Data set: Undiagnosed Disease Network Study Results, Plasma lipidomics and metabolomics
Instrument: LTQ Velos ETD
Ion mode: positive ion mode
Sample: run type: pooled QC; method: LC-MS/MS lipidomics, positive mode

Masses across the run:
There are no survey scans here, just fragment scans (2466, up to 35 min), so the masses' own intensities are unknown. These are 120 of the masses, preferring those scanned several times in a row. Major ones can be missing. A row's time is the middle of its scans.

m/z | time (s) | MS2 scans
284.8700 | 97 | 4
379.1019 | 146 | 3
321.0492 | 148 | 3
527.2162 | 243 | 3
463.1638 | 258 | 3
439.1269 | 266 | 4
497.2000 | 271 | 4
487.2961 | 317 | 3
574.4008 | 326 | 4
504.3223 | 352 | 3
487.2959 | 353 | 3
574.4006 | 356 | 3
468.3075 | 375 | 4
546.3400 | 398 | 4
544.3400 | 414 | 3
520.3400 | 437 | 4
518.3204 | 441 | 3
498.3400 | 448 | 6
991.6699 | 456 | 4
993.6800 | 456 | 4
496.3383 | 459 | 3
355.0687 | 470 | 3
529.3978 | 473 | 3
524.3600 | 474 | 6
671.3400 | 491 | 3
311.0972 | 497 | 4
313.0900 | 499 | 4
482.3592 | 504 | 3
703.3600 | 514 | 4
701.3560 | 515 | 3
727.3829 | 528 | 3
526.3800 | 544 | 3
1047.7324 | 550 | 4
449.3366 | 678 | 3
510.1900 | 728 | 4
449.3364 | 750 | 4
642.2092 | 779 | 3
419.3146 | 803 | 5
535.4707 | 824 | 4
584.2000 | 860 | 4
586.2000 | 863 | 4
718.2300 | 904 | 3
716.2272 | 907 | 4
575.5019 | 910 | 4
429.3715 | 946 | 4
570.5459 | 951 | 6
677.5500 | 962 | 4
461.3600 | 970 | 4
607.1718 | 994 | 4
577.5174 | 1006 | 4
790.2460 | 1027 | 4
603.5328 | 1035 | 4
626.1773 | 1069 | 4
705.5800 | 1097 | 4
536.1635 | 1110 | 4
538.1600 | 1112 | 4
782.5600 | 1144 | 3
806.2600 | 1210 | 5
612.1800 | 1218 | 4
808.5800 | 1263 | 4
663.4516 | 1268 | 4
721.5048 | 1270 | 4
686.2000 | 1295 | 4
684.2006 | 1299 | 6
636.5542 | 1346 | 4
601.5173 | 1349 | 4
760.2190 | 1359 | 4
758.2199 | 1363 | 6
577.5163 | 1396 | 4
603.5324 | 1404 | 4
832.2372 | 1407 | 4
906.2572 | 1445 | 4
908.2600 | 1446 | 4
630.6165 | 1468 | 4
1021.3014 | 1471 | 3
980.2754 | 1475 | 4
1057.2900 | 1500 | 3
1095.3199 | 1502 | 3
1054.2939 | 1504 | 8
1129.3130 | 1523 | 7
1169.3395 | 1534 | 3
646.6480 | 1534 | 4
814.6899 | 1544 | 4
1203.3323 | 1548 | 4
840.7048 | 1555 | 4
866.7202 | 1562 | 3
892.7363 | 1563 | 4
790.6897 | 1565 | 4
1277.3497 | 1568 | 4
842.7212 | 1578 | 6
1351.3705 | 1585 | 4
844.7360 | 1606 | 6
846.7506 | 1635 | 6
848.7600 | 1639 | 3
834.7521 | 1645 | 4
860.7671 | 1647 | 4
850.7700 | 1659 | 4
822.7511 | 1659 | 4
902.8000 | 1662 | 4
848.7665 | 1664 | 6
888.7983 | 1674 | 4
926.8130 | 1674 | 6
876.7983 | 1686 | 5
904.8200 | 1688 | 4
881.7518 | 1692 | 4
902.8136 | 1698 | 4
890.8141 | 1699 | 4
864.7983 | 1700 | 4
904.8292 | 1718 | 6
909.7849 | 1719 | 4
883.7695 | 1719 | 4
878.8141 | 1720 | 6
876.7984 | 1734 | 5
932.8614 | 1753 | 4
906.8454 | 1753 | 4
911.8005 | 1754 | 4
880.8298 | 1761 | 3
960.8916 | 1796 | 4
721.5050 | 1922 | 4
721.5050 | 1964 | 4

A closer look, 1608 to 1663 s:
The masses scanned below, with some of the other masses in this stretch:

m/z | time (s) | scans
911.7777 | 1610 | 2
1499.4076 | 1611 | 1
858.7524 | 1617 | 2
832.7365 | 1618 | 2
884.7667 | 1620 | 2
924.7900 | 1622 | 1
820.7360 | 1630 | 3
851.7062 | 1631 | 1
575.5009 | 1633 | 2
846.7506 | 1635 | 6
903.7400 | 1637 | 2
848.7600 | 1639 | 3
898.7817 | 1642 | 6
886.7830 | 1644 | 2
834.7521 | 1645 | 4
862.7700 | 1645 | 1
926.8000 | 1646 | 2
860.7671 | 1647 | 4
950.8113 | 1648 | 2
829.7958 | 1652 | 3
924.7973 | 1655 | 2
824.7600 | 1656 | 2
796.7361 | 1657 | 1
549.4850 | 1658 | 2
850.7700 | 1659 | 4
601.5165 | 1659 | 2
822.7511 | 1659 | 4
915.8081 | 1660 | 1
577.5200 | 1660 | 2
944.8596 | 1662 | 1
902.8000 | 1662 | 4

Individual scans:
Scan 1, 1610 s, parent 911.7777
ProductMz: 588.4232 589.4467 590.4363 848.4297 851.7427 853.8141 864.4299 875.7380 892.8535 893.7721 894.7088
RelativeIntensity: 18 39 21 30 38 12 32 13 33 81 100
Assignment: Tentative composition C57H103N2O6+. Another ion of the same compound would help confirm this.

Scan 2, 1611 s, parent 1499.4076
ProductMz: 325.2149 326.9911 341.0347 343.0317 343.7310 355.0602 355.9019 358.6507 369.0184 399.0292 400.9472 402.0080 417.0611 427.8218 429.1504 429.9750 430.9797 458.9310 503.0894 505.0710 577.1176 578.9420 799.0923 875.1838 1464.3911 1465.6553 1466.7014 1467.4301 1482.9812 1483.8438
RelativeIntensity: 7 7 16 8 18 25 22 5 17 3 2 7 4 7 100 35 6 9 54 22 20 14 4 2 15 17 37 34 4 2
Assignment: Likely siloxane background ion. This scan alone may not settle the call. Confidence 0.93.

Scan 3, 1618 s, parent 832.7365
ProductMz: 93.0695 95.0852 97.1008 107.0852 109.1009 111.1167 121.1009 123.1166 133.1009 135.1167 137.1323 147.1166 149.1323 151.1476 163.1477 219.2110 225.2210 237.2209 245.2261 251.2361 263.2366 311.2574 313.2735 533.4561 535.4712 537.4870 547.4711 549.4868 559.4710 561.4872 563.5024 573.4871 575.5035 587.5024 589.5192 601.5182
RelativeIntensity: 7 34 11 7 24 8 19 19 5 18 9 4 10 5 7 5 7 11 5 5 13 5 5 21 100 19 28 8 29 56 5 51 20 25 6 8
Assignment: Level 3: TG 49:3 | C52H94O6 | [M+NH4]+.
Peaks:
  601.5182: C39H69O4+
  589.5192: C38H69O4+
  587.5024: C38H67O4+
  575.5035: C37H67O4+
  573.4871: C37H65O4+
  563.5024: C36H67O4+
  561.4872: C36H65O4+
  559.4710: C36H63O4+
  549.4868: C35H65O4+
  547.4711: C35H63O4+
  537.4870: C34H65O4+
  535.4712: C34H63O4+
  533.4561: C34H61O4+
  313.2735: C19H37O3+
  311.2574: C19H35O3+
  263.2366: C18H31O+
  251.2361: C17H31O+
  245.2261: C18H29+
  237.2209: C16H29O+
  225.2210: C15H29O+
  219.2110: C16H27+
  163.1477: C12H19+
  151.1476: C11H19+
  149.1323: C11H17+
  147.1166: C11H15+
  137.1323: C10H17+
  135.1167: C10H15+
  133.1009: C10H13+
  123.1166: C9H15+
  121.1009: C9H13+
  111.1167: C8H15+
  109.1009: C8H13+
  107.0852: C8H11+
  97.1008: C7H13+
  95.0852: C7H11+
  93.0695: C7H9+

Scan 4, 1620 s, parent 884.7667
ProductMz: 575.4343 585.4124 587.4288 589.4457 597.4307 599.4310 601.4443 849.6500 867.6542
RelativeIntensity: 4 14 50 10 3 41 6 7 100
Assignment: The ion is C56H102NO6+. This scan alone may not settle the call. Much of the strong signal is not assigned to this ion.

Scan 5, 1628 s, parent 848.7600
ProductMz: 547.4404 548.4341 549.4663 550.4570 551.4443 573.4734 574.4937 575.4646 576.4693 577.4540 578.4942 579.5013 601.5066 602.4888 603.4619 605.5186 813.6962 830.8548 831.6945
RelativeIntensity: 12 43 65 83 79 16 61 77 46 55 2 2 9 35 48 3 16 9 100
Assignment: The ion is C53H100NO6+. What was isolated is the M+2 isotope of that ion.

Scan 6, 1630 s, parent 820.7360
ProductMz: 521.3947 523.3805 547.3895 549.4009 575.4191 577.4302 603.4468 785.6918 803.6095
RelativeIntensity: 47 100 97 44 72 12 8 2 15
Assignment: The ion is C51H98NO6+. This scan alone may not settle the call. Much of the strong signal is not assigned to this ion.

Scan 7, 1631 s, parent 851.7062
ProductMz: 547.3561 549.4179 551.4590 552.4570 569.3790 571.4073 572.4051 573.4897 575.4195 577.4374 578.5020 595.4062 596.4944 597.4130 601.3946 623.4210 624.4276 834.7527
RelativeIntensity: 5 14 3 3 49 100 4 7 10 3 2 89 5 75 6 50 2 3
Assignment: Tentative composition C53H96NaO6+. This scan alone may not settle the call.

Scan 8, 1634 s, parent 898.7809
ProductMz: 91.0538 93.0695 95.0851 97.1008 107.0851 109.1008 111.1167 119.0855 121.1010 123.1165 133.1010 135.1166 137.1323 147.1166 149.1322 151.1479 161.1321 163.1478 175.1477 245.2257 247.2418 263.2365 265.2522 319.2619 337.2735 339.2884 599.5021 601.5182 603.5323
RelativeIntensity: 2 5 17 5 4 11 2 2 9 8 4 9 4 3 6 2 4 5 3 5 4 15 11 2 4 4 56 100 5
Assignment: Level 3: TG 54:5 | C57H100O6 | [M+NH4]+.
Peaks:
  603.5323: C39H71O4+
  601.5182: C39H69O4+
  599.5021: C39H67O4+
  339.2884: C21H39O3+
  337.2735: C21H37O3+
  265.2522: C18H33O+
  263.2365: C18H31O+
  247.2418: C18H31+
  245.2257: C18H29+
  163.1478: C12H19+
  149.1322: C11H17+
  137.1323: C10H17+
  135.1166: C10H15+
  123.1165: C9H15+
  121.1010: C9H13+
  109.1008: C8H13+
  107.0851: C8H11+
  97.1008: C7H13+
  95.0851: C7H11+
  93.0695: C7H9+

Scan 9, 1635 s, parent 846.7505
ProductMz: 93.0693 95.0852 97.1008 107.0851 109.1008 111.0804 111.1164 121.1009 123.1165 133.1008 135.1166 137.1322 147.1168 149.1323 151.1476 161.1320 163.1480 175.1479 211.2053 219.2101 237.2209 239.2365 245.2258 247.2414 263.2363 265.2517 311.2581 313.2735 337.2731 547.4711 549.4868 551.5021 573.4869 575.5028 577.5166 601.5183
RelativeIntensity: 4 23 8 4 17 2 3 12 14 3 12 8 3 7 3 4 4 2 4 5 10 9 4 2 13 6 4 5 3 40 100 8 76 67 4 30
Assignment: Level 3: TG 50:3 | C53H96O6 | [M+NH4]+.
Peaks:
  601.5183: C39H69O4+
  577.5166: C37H69O4+
  575.5028: C37H67O4+
  573.4869: C37H65O4+
  551.5021: C35H67O4+
  549.4868: C35H65O4+
  547.4711: C35H63O4+
  313.2735: C19H37O3+
  265.2517: C18H33O+
  263.2363: C18H31O+
  245.2258: C18H29+
  239.2365: C16H31O+
  237.2209: C16H29O+
  219.2101: C16H27+
  163.1480: C12H19+
  149.1323: C11H17+
  137.1322: C10H17+
  135.1166: C10H15+
  123.1165: C9H15+
  121.1009: C9H13+
  109.1008: C8H13+
  107.0851: C8H11+
  97.1008: C7H13+
  95.0852: C7H11+

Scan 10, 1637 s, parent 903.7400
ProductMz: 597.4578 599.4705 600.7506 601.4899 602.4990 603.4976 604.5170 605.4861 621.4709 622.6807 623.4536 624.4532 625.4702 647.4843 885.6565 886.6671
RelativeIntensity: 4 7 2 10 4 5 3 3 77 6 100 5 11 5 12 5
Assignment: The ion is C57H100NaO6+. This scan alone may not settle the call. Much of the strong signal is not assigned to this ion.

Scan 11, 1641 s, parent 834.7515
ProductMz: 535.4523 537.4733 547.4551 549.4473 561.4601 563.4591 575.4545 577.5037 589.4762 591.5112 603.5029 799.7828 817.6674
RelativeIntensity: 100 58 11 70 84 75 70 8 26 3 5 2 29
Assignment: Tentative composition C52H100NO6+. Much of the strong signal is not assigned to this ion.

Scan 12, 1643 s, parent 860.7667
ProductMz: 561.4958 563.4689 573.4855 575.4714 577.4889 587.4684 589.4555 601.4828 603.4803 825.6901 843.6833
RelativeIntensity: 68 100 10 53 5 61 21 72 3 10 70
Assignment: Tentative composition C54H102NO6+. Much of the strong signal is not assigned to this ion.

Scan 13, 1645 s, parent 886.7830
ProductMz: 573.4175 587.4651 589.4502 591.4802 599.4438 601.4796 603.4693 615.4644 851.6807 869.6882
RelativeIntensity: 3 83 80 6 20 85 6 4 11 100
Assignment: Tentative composition C56H104NO6+.

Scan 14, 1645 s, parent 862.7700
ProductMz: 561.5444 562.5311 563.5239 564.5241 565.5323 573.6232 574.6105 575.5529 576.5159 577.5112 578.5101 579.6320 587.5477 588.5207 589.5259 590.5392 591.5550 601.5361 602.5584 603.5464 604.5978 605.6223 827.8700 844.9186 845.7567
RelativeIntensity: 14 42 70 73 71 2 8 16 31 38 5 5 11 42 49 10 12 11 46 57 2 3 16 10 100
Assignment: Tentative composition C54H102NO6+. What was isolated is the M+2 isotope of that ion.

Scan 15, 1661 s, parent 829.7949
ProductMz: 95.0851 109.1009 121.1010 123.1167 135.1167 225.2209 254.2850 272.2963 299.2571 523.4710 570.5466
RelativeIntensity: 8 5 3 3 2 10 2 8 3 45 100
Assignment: Fragments with one fitting formula: 109.1009 C8H13+, 95.0851 C7H11+.

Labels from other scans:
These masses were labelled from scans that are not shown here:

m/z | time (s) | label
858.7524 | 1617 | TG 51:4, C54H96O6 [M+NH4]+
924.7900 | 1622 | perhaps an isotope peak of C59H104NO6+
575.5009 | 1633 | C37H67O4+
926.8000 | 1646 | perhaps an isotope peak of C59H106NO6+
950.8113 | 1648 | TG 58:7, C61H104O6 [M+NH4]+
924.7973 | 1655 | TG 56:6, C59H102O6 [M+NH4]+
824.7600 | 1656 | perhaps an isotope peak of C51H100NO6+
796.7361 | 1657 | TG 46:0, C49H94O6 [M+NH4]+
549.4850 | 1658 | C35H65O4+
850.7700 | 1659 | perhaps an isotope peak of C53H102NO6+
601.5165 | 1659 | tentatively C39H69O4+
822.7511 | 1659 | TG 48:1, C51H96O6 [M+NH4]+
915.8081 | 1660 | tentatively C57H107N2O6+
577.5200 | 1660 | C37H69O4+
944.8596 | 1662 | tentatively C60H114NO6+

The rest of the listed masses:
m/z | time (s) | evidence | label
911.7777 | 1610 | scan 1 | tentatively C57H103N2O6+
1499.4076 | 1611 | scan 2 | probably a siloxane background ion
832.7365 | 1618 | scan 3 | TG 49:3, C52H94O6 [M+NH4]+
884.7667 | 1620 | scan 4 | probably C56H102NO6+ (the spectrum may be mixed)
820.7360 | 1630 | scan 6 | probably C51H98NO6+ (the spectrum may be mixed)
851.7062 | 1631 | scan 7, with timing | probably [M+Na]+ of the molecule that gives 846.7506 (TG 50:3)
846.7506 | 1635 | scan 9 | TG 50:3, C53H96O6 [M+NH4]+
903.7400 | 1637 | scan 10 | probably C57H100NaO6+ (the spectrum may be mixed)
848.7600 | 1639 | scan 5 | perhaps an isotope peak of C53H100NO6+
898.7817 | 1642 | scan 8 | TG 54:5, C57H100O6 [M+NH4]+
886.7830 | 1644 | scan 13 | tentatively C56H104NO6+
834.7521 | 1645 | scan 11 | tentatively C52H100NO6+ (the spectrum may be mixed)
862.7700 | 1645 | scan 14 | perhaps an isotope peak of C54H102NO6+
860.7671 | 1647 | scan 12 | tentatively C54H102NO6+ (the spectrum may be mixed)
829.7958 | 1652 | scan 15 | not assigned
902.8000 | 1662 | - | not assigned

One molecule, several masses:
- At 1635 s, 2 masses probably come from one molecule, TG 50:3 (C53H96O6): 846.7506 [M+NH4]+ and 851.7062 [M+Na]+.